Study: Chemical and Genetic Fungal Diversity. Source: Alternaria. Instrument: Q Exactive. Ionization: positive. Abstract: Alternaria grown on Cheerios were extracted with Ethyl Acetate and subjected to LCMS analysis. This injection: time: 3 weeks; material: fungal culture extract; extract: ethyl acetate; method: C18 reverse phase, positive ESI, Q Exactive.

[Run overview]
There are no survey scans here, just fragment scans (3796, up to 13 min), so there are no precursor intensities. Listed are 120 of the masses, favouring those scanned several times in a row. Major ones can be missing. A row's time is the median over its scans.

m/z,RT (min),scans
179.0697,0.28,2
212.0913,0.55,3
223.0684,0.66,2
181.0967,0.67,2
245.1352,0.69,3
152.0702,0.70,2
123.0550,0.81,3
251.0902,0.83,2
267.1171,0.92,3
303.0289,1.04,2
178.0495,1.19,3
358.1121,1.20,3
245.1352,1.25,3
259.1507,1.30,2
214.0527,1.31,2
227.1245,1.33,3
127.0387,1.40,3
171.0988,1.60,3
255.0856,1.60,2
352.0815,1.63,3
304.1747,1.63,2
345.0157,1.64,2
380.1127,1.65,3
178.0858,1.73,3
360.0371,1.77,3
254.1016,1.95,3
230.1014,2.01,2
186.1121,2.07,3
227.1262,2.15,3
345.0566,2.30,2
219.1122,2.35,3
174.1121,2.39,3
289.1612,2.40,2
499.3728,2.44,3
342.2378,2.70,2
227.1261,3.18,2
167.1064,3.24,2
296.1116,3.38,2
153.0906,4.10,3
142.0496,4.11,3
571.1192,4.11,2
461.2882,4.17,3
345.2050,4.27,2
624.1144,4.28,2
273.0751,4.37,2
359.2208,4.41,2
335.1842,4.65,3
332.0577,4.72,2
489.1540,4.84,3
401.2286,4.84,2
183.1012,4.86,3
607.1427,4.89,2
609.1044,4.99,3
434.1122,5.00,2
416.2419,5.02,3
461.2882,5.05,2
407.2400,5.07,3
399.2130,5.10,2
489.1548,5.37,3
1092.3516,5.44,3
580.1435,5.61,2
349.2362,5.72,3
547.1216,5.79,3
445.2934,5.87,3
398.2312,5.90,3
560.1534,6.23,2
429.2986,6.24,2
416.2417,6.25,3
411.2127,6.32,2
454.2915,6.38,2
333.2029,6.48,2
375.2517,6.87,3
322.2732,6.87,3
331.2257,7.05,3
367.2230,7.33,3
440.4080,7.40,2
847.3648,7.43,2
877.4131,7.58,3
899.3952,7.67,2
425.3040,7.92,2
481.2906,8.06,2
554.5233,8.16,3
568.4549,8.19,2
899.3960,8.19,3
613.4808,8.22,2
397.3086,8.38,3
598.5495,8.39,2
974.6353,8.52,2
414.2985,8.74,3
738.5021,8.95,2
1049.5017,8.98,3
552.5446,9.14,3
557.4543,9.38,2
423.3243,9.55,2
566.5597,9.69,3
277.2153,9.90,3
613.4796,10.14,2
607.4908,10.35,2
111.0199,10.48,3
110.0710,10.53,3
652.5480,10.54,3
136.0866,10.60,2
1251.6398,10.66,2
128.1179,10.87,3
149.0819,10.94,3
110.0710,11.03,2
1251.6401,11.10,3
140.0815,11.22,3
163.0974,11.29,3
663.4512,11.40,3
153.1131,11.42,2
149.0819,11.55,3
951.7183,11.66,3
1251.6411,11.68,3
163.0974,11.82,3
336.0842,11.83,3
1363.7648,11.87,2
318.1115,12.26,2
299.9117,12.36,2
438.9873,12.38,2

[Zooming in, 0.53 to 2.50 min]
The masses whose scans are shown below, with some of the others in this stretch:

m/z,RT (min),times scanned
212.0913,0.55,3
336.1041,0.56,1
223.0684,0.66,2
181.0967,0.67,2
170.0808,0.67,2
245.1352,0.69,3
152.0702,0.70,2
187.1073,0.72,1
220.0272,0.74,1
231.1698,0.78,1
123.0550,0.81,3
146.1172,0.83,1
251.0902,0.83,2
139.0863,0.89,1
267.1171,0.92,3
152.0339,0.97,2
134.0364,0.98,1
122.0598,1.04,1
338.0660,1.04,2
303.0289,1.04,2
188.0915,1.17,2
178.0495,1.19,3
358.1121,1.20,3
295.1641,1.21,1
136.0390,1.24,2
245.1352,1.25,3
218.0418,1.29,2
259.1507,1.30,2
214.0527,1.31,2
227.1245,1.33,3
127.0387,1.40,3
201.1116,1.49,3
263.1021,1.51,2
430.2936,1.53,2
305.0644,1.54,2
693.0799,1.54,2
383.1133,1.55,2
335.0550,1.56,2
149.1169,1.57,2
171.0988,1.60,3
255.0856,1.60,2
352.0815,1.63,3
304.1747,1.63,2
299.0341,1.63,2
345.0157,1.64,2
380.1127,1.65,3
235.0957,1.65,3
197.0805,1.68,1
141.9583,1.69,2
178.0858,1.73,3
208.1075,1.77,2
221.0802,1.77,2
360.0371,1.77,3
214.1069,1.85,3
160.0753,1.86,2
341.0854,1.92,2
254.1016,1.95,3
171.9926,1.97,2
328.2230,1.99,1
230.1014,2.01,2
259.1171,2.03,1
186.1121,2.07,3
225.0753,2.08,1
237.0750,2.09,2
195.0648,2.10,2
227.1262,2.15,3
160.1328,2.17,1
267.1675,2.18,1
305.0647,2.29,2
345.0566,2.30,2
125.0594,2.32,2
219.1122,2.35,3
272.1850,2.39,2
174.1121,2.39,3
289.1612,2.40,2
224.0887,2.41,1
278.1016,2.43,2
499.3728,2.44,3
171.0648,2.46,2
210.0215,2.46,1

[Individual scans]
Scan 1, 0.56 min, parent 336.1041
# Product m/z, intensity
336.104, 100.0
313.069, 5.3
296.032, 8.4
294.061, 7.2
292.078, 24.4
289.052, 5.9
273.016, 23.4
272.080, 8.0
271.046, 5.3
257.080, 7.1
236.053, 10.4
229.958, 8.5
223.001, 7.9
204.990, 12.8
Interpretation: Unknown.

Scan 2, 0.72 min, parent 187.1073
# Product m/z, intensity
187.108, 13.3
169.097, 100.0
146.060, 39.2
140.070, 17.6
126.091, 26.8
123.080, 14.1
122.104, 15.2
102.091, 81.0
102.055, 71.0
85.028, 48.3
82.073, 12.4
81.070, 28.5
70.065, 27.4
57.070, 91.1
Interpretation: Tentative composition C8H15N2O3+. Estimated probability 0.76.
Fragment ions: 57.070 C4H9+; 70.065 C4H8N+; 81.070 C6H9+; 85.028 C4H5O2+; 102.055 C4H8NO2+; 102.091 C5H12NO+; 126.091 C7H12NO+; 140.070 C7H10NO2+; 169.097 C8H13N2O2+; 187.108 C8H15N2O3+ precursor

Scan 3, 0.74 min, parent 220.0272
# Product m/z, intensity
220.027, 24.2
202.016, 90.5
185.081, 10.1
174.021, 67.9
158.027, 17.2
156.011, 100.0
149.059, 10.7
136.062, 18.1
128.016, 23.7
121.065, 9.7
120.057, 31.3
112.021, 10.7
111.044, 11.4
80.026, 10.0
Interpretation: Ranked ion formulas (unconfirmed): C7H10NO5S+ 0.81. If right, neutral C7H9NO5S, [M+H]+. If C7H10NO5S+: assigned ions: 202.016 C7H8NO4S+, 174.021 C6H8NO3S+, 158.027 C6H8NO2S+, 156.011 C6H6NO2S+, 128.016 C5H6NOS+, 112.021 C5H6NS+, 111.044 C6H7O2+. Neutral losses: H2O to 202.016, CH2O2 to 174.021, CH2O2 + H2O to 156.011.

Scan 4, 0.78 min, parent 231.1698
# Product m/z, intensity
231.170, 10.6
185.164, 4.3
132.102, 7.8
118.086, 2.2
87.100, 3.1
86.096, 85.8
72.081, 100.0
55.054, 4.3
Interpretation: [M+H]+ of ValylIsoleucine (C11H22N2O3); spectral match. OC(=O)C(NC(=O)C(N)C(C)C)C(C)CC Ambiguous: Leucylvaline (CC(C)CC(N)C(=O)NC(C(=O)O)C(C)C) fits too.
Fragment ions: 55.054 C4H7+; 72.081 C4H10N+; 86.096 C5H12N+; 132.102 C6H14NO2+; 185.164 C10H21N2O+; 231.170 C11H23N2O3+ precursor

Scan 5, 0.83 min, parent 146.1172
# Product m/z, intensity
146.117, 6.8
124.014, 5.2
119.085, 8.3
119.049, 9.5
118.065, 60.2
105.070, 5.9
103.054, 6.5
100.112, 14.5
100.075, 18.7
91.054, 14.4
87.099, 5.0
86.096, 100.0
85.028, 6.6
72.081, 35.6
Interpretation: Ion formula C7H16NO2+; adduct and structure open. Estimated probability 0.99.
Fragment ions: 72.081 C4H10N+; 86.096 C5H12N+; 100.075 C5H10NO+; 100.112 C6H14N+; 146.117 C7H16NO2+ precursor

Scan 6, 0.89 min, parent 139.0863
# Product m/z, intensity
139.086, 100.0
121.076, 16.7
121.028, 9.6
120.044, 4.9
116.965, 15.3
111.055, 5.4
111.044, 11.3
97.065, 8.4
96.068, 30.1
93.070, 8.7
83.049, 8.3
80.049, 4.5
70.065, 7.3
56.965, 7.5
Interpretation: Ion formula C7H11N2O+; adduct and structure open. Estimated probability 0.93.
Fragment ions: 70.065 C4H8N+; 80.049 C5H6N+; 83.049 C5H7O+; 97.065 C6H9O+; 111.055 C5H7N2O+; 121.076 C7H9N2+; 139.086 C7H11N2O+ precursor

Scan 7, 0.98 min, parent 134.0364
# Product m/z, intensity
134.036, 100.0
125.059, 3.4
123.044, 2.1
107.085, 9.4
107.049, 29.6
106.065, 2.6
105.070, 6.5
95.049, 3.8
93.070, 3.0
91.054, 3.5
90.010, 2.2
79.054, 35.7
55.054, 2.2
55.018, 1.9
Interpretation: Low-mass fragments fit 55.054 C4H7+, 55.018 C3H3O+.

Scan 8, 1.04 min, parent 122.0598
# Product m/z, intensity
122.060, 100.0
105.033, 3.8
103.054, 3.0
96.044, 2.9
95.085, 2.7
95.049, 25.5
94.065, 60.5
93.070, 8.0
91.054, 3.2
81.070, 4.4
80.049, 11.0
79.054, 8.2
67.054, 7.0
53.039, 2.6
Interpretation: Ion formula C7H8NO+; adduct and structure open. Estimated probability 1.00.
Candidates for C7H9NO2 [M+H-H2O]+, with the chance of each: Gabaculine, NC1C=CC=C(C(=O)O)C1 22%; 4-[amino(hydroxy)methyl]phenol, NC(O)c1ccc(O)cc1 10%; something else 68%
Fragment ions: 53.039 C4H5+; 67.054 C5H7+; 79.054 C6H7+; 80.049 C5H6N+; 94.065 C6H8N+; 95.049 C6H7O+; 96.044 C5H6NO+; 105.033 C7H5O+; 122.060 C7H8NO+ precursor

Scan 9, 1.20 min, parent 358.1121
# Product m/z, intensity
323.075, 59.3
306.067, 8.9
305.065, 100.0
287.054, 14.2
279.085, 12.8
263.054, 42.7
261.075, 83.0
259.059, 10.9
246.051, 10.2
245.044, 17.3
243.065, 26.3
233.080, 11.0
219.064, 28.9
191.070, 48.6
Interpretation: Ion C15H20NO9+, likely [M+NH4]+ of C15H16O9; structure open. Estimated probability 0.99.
Fragment ions: 191.070 C11H11O3+; 219.064 C12H11O4+; 233.080 C13H13O4+; 243.065 C14H11O4+; 245.044 C13H9O5+; 246.051 C13H10O5+•; 259.059 C14H11O5+; 261.075 C14H13O5+; 263.054 C13H11O6+; 279.085 C14H15O6+; 287.054 C15H11O6+; 305.065 C15H13O7+; 323.075 C15H15O8+

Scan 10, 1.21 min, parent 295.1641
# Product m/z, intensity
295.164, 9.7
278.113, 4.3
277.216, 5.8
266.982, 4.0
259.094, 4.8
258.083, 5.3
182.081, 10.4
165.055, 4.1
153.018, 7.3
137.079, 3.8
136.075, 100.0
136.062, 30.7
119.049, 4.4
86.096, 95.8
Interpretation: Likely Ile-Tyr, CCC(C)C(N)C(=O)NC(Cc1ccc(O)cc1)C(=O)O or a close isomer (C15H22N2O4, [M+H]+). Estimated probability 0.72.
Fragment ions: 86.096 C5H12N+; 119.049 C8H7O+; 136.075 C8H10NO+; 153.018 C7H5O4+; 165.055 C9H9O3+; 182.081 C9H12NO3+; 295.164 C15H23N2O4+ precursor

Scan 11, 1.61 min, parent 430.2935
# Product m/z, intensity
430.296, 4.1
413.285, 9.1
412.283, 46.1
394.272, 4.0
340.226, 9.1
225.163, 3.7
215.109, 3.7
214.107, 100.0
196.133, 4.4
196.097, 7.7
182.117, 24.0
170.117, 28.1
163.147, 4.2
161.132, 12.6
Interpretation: [M+H]+ of C26H39NO4; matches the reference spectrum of CCC(C)c1c(O)c(C(=O)C2C3C(C)CC(C)CC3C=CC2C2(C)OC2C)c(O)n1C. A positional isomer or stereoisomer could give the same spectrum.
Fragment ions: 161.132 C12H17+; 163.147 C12H19+; 170.117 C9H16NO2+ (*c1c(O)c(C(C)CC)n(C)c1O); 182.117 C10H16NO2+; 196.097 C10H14NO3+ (*C(=O)c1c(O)c(C(C)CC)n(C)c1O); 196.133 C11H18NO2+; 214.107 C10H16NO4+; 225.163 C17H21+; 340.226 C22H30NO2+; 394.272 C26H36NO2+; 412.283 C26H38NO3+; 430.296 C26H40NO4+ precursor

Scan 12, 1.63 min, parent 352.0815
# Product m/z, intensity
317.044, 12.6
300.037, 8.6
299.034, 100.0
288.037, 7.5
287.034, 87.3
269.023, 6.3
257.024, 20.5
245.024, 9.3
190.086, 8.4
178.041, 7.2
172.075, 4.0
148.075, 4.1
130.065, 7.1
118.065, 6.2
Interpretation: Tentatively CC(=O)Nc1ccc(C(O)C(CO)NC(=O)C(Cl)Cl)cc1 (C13H16Cl2N2O4, [M+NH4]+). Estimated probability 0.67.
Candidates for C13H16Cl2N2O4 [M+NH4]+, with the chance of each: CC(=O)Nc1ccc(C(O)C(CO)NC(=O)C(Cl)Cl)cc1 67%; CC(=O)Nc1cccc(C(O)C(CO)NC(=O)C(Cl)Cl)c1 (in silico) 3%; something else 30%
Fragment ions: 118.065 C8H8N+; 130.065 C9H8N+; 148.075 C9H10NO+; 172.075 C11H10NO+; 178.041 C10H9ClN+; 190.086 C11H12NO2+; 245.024 C10H11Cl2N2O+; 257.024 C11H11Cl2N2O+; 269.023 C12H11Cl2N2O+; 287.034 C12H13Cl2N2O2+; 299.034 C13H13Cl2N2O2+; 317.044 C13H15Cl2N2O3+

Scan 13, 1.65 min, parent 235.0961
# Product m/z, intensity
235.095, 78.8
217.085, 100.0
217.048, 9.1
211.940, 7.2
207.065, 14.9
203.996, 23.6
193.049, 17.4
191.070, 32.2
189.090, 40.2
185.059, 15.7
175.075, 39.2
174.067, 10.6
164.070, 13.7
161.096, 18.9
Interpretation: Ion C13H15O4+, likely [M+H]+ of C13H14O4; structure open. Estimated probability 0.80.
Fragment ions: 161.096 C11H13O+; 174.067 C11H10O2+•; 175.075 C11H11O2+; 185.059 C12H9O2+; 189.090 C12H13O2+; 191.070 C11H11O3+; 193.049 C10H9O4+; 207.065 C11H11O4+; 217.085 C13H13O3+; 235.095 C13H15O4+ precursor

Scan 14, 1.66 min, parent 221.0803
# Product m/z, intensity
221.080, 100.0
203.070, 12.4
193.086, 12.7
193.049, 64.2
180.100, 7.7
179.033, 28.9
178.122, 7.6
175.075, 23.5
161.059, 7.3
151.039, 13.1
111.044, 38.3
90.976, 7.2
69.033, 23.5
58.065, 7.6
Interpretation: Ion formula C12H13O4+; adduct and structure open. Estimated probability 0.99.
Fragment ions: 69.033 C4H5O+; 111.044 C6H7O2+; 151.039 C8H7O3+; 161.059 C10H9O2+; 175.075 C11H11O2+; 179.033 C9H7O4+; 193.049 C10H9O4+; 193.086 C11H13O3+; 203.070 C12H11O3+; 221.080 C12H13O4+ precursor

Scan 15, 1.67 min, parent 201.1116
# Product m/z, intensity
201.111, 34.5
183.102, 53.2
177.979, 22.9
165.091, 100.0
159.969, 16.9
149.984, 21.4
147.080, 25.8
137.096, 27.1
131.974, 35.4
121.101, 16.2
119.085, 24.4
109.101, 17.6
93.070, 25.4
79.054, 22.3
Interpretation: Ion C10H17O4+, likely [M+H]+ of C10H16O4; structure open. Estimated probability 0.91.
Fragment ions: 79.054 C6H7+; 93.070 C7H9+; 109.101 C8H13+; 119.085 C9H11+; 121.101 C9H13+; 137.096 C9H13O+; 147.080 C10H11O+; 165.091 C10H13O2+; 183.102 C10H15O3+; 201.111 C10H17O4+ precursor

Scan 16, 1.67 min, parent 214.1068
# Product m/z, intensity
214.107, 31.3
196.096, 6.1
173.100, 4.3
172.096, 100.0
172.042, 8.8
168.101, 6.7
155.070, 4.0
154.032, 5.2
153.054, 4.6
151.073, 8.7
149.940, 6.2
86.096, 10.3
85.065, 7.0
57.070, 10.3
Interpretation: Ion formula C10H16NO4+; adduct and structure open. Estimated probability 1.00.
Fragment ions: 57.070 C4H9+; 85.065 C5H9O+; 86.096 C5H12N+; 153.054 C8H9O3+; 168.101 C9H14NO2+; 172.096 C8H14NO3+; 196.096 C10H14NO3+; 214.107 C10H16NO4+ precursor

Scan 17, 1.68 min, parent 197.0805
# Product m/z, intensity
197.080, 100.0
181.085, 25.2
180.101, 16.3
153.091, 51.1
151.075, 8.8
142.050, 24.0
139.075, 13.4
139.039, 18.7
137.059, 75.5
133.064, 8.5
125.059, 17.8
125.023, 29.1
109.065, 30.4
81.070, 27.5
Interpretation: Ion C10H13O4+, likely [M+H]+ of C10H12O4; structure open. Estimated probability 0.92.
Fragment ions: 81.070 C6H9+; 109.065 C7H9O+; 125.023 C6H5O3+; 125.059 C7H9O2+; 133.064 C9H9O+; 137.059 C8H9O2+; 139.039 C7H7O3+; 139.075 C8H11O2+; 151.075 C9H11O2+; 153.091 C9H13O2+; 197.080 C10H13O4+ precursor

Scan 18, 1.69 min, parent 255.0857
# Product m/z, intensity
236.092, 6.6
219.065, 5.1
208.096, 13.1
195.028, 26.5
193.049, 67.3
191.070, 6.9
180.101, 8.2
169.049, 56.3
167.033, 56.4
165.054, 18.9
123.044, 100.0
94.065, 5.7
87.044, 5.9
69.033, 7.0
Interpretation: Ion C12H15O6+, likely [M+H]+ of C12H14O6; structure open. Estimated probability 0.96.
Candidates for C12H14O6 [M+H]+, with the chance of each: CC(O)CC(=O)c1c(O)cc(O)cc1CC(=O)O (in silico) 11%; something else 89%
Fragment ions: 69.033 C4H5O+; 87.044 C4H7O2+; 123.044 C7H7O2+; 165.054 C9H9O3+; 167.033 C8H7O4+; 169.049 C8H9O4+; 191.070 C11H11O3+; 193.049 C10H9O4+; 195.028 C9H7O5+; 219.065 C12H11O4+

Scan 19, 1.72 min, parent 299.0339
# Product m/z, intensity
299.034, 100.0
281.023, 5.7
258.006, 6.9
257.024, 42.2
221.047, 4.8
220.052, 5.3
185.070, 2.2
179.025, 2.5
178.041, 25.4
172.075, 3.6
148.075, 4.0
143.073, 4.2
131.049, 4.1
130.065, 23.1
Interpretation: Appears at about the same time as scan 12, and together they fit one molecule, C13H16Cl2N2O4, as [M+NH4]+ there and [M+H-2H2O]+ here. So this ion is probably C13H13Cl2N2O2+.
Fragment ions: 130.065 C9H8N+; 131.049 C9H7O+; 143.073 C10H9N+•; 148.075 C9H10NO+; 172.075 C11H10NO+; 178.041 C10H9ClN+; 179.025 C10H8ClO+; 185.070 C11H9N2O+; 220.052 C12H11ClNO+; 221.047 C11H10ClN2O+; 257.024 C11H11Cl2N2O+; 281.023 C13H11Cl2N2O+; 299.034 C13H13Cl2N2O2+ precursor

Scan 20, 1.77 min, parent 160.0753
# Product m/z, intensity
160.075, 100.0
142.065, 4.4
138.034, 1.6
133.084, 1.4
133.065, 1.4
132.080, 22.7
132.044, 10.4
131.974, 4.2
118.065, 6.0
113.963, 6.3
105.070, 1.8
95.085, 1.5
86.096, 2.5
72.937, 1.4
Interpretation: Ion formula C10H10NO+; adduct and structure open. Estimated probability 1.00.
Fragment ions: 105.070 C8H9+; 118.065 C8H8N+; 132.044 C8H6NO+; 132.080 C9H10N+; 133.065 C9H9O+; 142.065 C10H8N+; 160.075 C10H10NO+ precursor

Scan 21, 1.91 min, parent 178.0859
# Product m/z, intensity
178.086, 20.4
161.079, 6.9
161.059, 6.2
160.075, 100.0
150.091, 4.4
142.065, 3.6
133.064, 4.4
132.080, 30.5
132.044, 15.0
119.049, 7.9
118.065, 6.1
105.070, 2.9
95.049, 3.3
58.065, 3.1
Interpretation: Level 3: related to the [M+H]+ ion of N-Methylanthranilic Acid, CNc1ccccc1C(=O)O, with +C2H2 (+26.0157 Da). Likely C10H11NO2, observed as [M+H]+. Treat the relationship as a lead only.
Fragment ions: 95.049 C6H7O+; 105.070 C8H9+; 132.044 C8H6NO+; 132.080 C9H10N+; 133.064 C9H9O+; 142.065 C10H8N+; 160.075 C10H10NO+; 178.086 C10H12NO2+ precursor

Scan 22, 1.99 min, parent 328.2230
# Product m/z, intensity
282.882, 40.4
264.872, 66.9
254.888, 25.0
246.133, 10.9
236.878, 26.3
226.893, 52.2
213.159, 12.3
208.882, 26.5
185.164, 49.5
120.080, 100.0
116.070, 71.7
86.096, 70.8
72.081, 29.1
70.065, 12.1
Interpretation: Ion C16H30N3O4+, likely [M+H]+ of C16H29N3O4; structure open. Estimated probability 0.99.
Fragment ions: 70.065 C4H8N+; 72.081 C4H10N+; 86.096 C5H12N+; 116.070 C5H10NO2+; 120.080 C8H10N+; 185.164 C10H21N2O+; 213.159 C11H21N2O2+

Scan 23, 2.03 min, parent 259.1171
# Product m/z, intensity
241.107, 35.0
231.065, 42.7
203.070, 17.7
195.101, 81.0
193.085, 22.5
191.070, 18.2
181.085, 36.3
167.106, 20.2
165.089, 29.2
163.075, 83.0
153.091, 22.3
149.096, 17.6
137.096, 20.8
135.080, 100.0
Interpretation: Ion C12H19O6+, likely [M+H]+ of C12H18O6; structure open. Estimated probability 0.95.
Fragment ions: 135.080 C9H11O+; 137.096 C9H13O+; 149.096 C10H13O+; 153.091 C9H13O2+; 163.075 C10H11O2+; 167.106 C10H15O2+; 181.085 C10H13O3+; 191.070 C11H11O3+; 193.085 C11H13O3+; 195.101 C11H15O3+; 241.107 C12H17O5+

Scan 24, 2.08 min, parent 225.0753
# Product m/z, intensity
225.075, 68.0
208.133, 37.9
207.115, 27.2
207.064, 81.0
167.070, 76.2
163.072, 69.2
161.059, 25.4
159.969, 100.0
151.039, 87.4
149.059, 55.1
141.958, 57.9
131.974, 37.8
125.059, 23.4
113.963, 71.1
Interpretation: Ion C11H13O5+, likely [M+H]+ of C11H12O5; structure open.

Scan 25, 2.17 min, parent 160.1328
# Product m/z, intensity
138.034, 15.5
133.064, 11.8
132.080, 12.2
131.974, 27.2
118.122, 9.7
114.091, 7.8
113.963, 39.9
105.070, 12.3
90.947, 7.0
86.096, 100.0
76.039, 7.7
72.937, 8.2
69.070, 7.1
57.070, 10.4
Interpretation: Ion formula C8H18NO2+; adduct and structure open.

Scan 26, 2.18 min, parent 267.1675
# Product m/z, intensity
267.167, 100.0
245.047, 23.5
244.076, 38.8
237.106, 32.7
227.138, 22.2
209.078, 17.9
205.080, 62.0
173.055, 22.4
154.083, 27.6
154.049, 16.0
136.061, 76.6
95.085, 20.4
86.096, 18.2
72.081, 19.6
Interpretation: Ion formula C12H24N2NaO3+; adduct and structure open. Another ion of the same compound would help confirm this.

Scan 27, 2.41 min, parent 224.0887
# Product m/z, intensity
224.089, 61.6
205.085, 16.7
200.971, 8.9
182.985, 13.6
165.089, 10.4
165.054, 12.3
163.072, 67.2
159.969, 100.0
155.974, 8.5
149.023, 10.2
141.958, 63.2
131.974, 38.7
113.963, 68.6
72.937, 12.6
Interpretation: Ion formula C9H15NNaO4+; adduct and structure open. Another ion of the same compound would help confirm this. Much of the strong signal is not assigned to this ion.

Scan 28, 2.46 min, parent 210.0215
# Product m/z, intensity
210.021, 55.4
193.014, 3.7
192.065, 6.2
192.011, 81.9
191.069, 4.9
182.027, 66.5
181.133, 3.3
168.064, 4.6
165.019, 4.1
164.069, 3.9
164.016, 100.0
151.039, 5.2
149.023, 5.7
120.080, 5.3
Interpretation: Ion C9H8NO3S+, likely [M+H]+ of C9H7NO3S; structure open. Estimated probability 0.79.
Fragment ions: 149.023 C8H5O3+; 151.039 C8H7O3+; 164.016 C8H6NOS+; 182.027 C8H8NO2S+; 192.011 C9H6NO2S+; 210.021 C9H8NO3S+ precursor

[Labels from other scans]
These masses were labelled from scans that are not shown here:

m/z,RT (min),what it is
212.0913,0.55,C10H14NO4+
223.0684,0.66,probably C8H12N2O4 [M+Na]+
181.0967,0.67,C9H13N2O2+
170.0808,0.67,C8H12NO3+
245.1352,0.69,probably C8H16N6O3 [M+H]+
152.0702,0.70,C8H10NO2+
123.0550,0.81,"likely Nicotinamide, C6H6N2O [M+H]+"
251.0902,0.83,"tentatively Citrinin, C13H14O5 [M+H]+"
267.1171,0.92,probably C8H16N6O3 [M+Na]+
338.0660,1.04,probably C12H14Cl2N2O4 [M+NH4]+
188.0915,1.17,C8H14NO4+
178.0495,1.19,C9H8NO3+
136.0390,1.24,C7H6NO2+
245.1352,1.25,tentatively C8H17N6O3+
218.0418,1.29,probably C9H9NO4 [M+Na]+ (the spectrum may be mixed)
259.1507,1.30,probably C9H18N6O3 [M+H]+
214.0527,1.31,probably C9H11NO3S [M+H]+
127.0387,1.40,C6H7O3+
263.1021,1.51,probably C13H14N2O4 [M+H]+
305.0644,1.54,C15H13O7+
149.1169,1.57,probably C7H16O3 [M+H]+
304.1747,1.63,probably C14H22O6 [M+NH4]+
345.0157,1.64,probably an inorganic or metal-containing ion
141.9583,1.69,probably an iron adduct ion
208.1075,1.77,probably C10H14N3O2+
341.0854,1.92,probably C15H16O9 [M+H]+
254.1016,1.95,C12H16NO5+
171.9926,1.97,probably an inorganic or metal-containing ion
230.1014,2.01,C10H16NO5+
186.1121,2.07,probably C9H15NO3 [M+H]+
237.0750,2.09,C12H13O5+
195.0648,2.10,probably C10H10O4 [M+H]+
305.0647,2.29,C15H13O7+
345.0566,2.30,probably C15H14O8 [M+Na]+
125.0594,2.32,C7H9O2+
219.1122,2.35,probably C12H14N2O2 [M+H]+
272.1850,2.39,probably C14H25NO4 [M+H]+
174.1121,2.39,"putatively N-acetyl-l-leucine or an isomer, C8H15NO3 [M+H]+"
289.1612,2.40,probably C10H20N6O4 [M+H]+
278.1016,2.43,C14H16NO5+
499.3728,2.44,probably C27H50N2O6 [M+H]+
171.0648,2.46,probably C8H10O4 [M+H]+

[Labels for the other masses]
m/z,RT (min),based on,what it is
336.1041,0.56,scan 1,unknown
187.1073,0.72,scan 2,tentatively C8H15N2O3+
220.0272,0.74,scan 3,unknown
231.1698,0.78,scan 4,"putatively ValylIsoleucine or an isomer, C11H22N2O3 [M+H]+"
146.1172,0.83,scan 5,C7H16NO2+
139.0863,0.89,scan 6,C7H11N2O+
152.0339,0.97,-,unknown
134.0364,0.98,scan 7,unknown
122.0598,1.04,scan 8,C7H8NO+
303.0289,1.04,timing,probably [M+H-H2O]+ of the molecule that gives 338.0660 (C12H14Cl2N2O4)
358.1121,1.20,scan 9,probably C15H16O9 [M+NH4]+
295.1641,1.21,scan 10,"likely Ile-Tyr or an isomer, C15H22N2O4 [M+H]+"
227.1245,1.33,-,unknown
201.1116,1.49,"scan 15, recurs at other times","probably C10H16O4 [M+H]+ (perhaps background, or a peak's tail)"
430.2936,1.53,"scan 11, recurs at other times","putatively CCC(C)c1c(O)c(C(=O)C2C3C(C)CC(C)CC3C=CC2C2(C)OC2C)c(O)n1C, C26H39NO4 [M+H]+ (perhaps background, or a peak's tail)"
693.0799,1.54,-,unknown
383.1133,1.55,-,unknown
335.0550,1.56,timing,probably [M+H]+ of the molecule that gives 352.0815 (tentatively CC(=O)Nc1ccc(C(O)C(CO)NC(=O)C(Cl)Cl)cc1)
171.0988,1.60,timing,probably [M+Na]+ of the molecule that gives 149.1169 (C7H16O3)
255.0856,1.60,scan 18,probably C12H14O6 [M+H]+
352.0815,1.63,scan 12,"tentatively CC(=O)Nc1ccc(C(O)C(CO)NC(=O)C(Cl)Cl)cc1, C13H16Cl2N2O4 [M+NH4]+"
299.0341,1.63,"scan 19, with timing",probably [M+H-2H2O]+ of the molecule that gives 352.0815 (tentatively CC(=O)Nc1ccc(C(O)C(CO)NC(=O)C(Cl)Cl)cc1)
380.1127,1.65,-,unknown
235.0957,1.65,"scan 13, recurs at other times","probably C13H14O4 [M+H]+ (perhaps background, or a peak's tail)"
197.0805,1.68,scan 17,probably C10H12O4 [M+H]+
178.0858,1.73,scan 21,probably C10H11NO2 [M+H]+
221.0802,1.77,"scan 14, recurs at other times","C12H13O4+ (perhaps background, or a peak's tail)"
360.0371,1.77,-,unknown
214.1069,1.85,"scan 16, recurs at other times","C10H16NO4+ (perhaps background, or a peak's tail)"
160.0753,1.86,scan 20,C10H10NO+
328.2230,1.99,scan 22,probably C16H29N3O4 [M+H]+
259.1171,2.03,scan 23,probably C12H18O6 [M+H]+
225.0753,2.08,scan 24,probably C11H12O5 [M+H]+
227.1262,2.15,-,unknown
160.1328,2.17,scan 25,probably C8H18NO2+
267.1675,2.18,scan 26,probably C12H24N2NaO3+
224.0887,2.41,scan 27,probably C9H15NNaO4+ (the spectrum may be mixed)
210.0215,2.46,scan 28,probably C9H7NO3S [M+H]+

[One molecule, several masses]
- At 1.04 min, 2 masses probably come from one molecule, C12H14Cl2N2O4: 338.0660 [M+NH4]+ and 303.0289 [M+H-H2O]+.
- At 1.57 min, 2 masses probably come from one molecule, C7H16O3: 149.1169 [M+H]+ and 171.0988 [M+Na]+.
- At 1.63 min, 3 masses probably come from one molecule, tentatively CC(=O)Nc1ccc(C(O)C(CO)NC(=O)C(Cl)Cl)cc1 (C13H16Cl2N2O4): 352.0815 [M+NH4]+, 335.0550 [M+H]+ and 299.0341 [M+H-2H2O]+.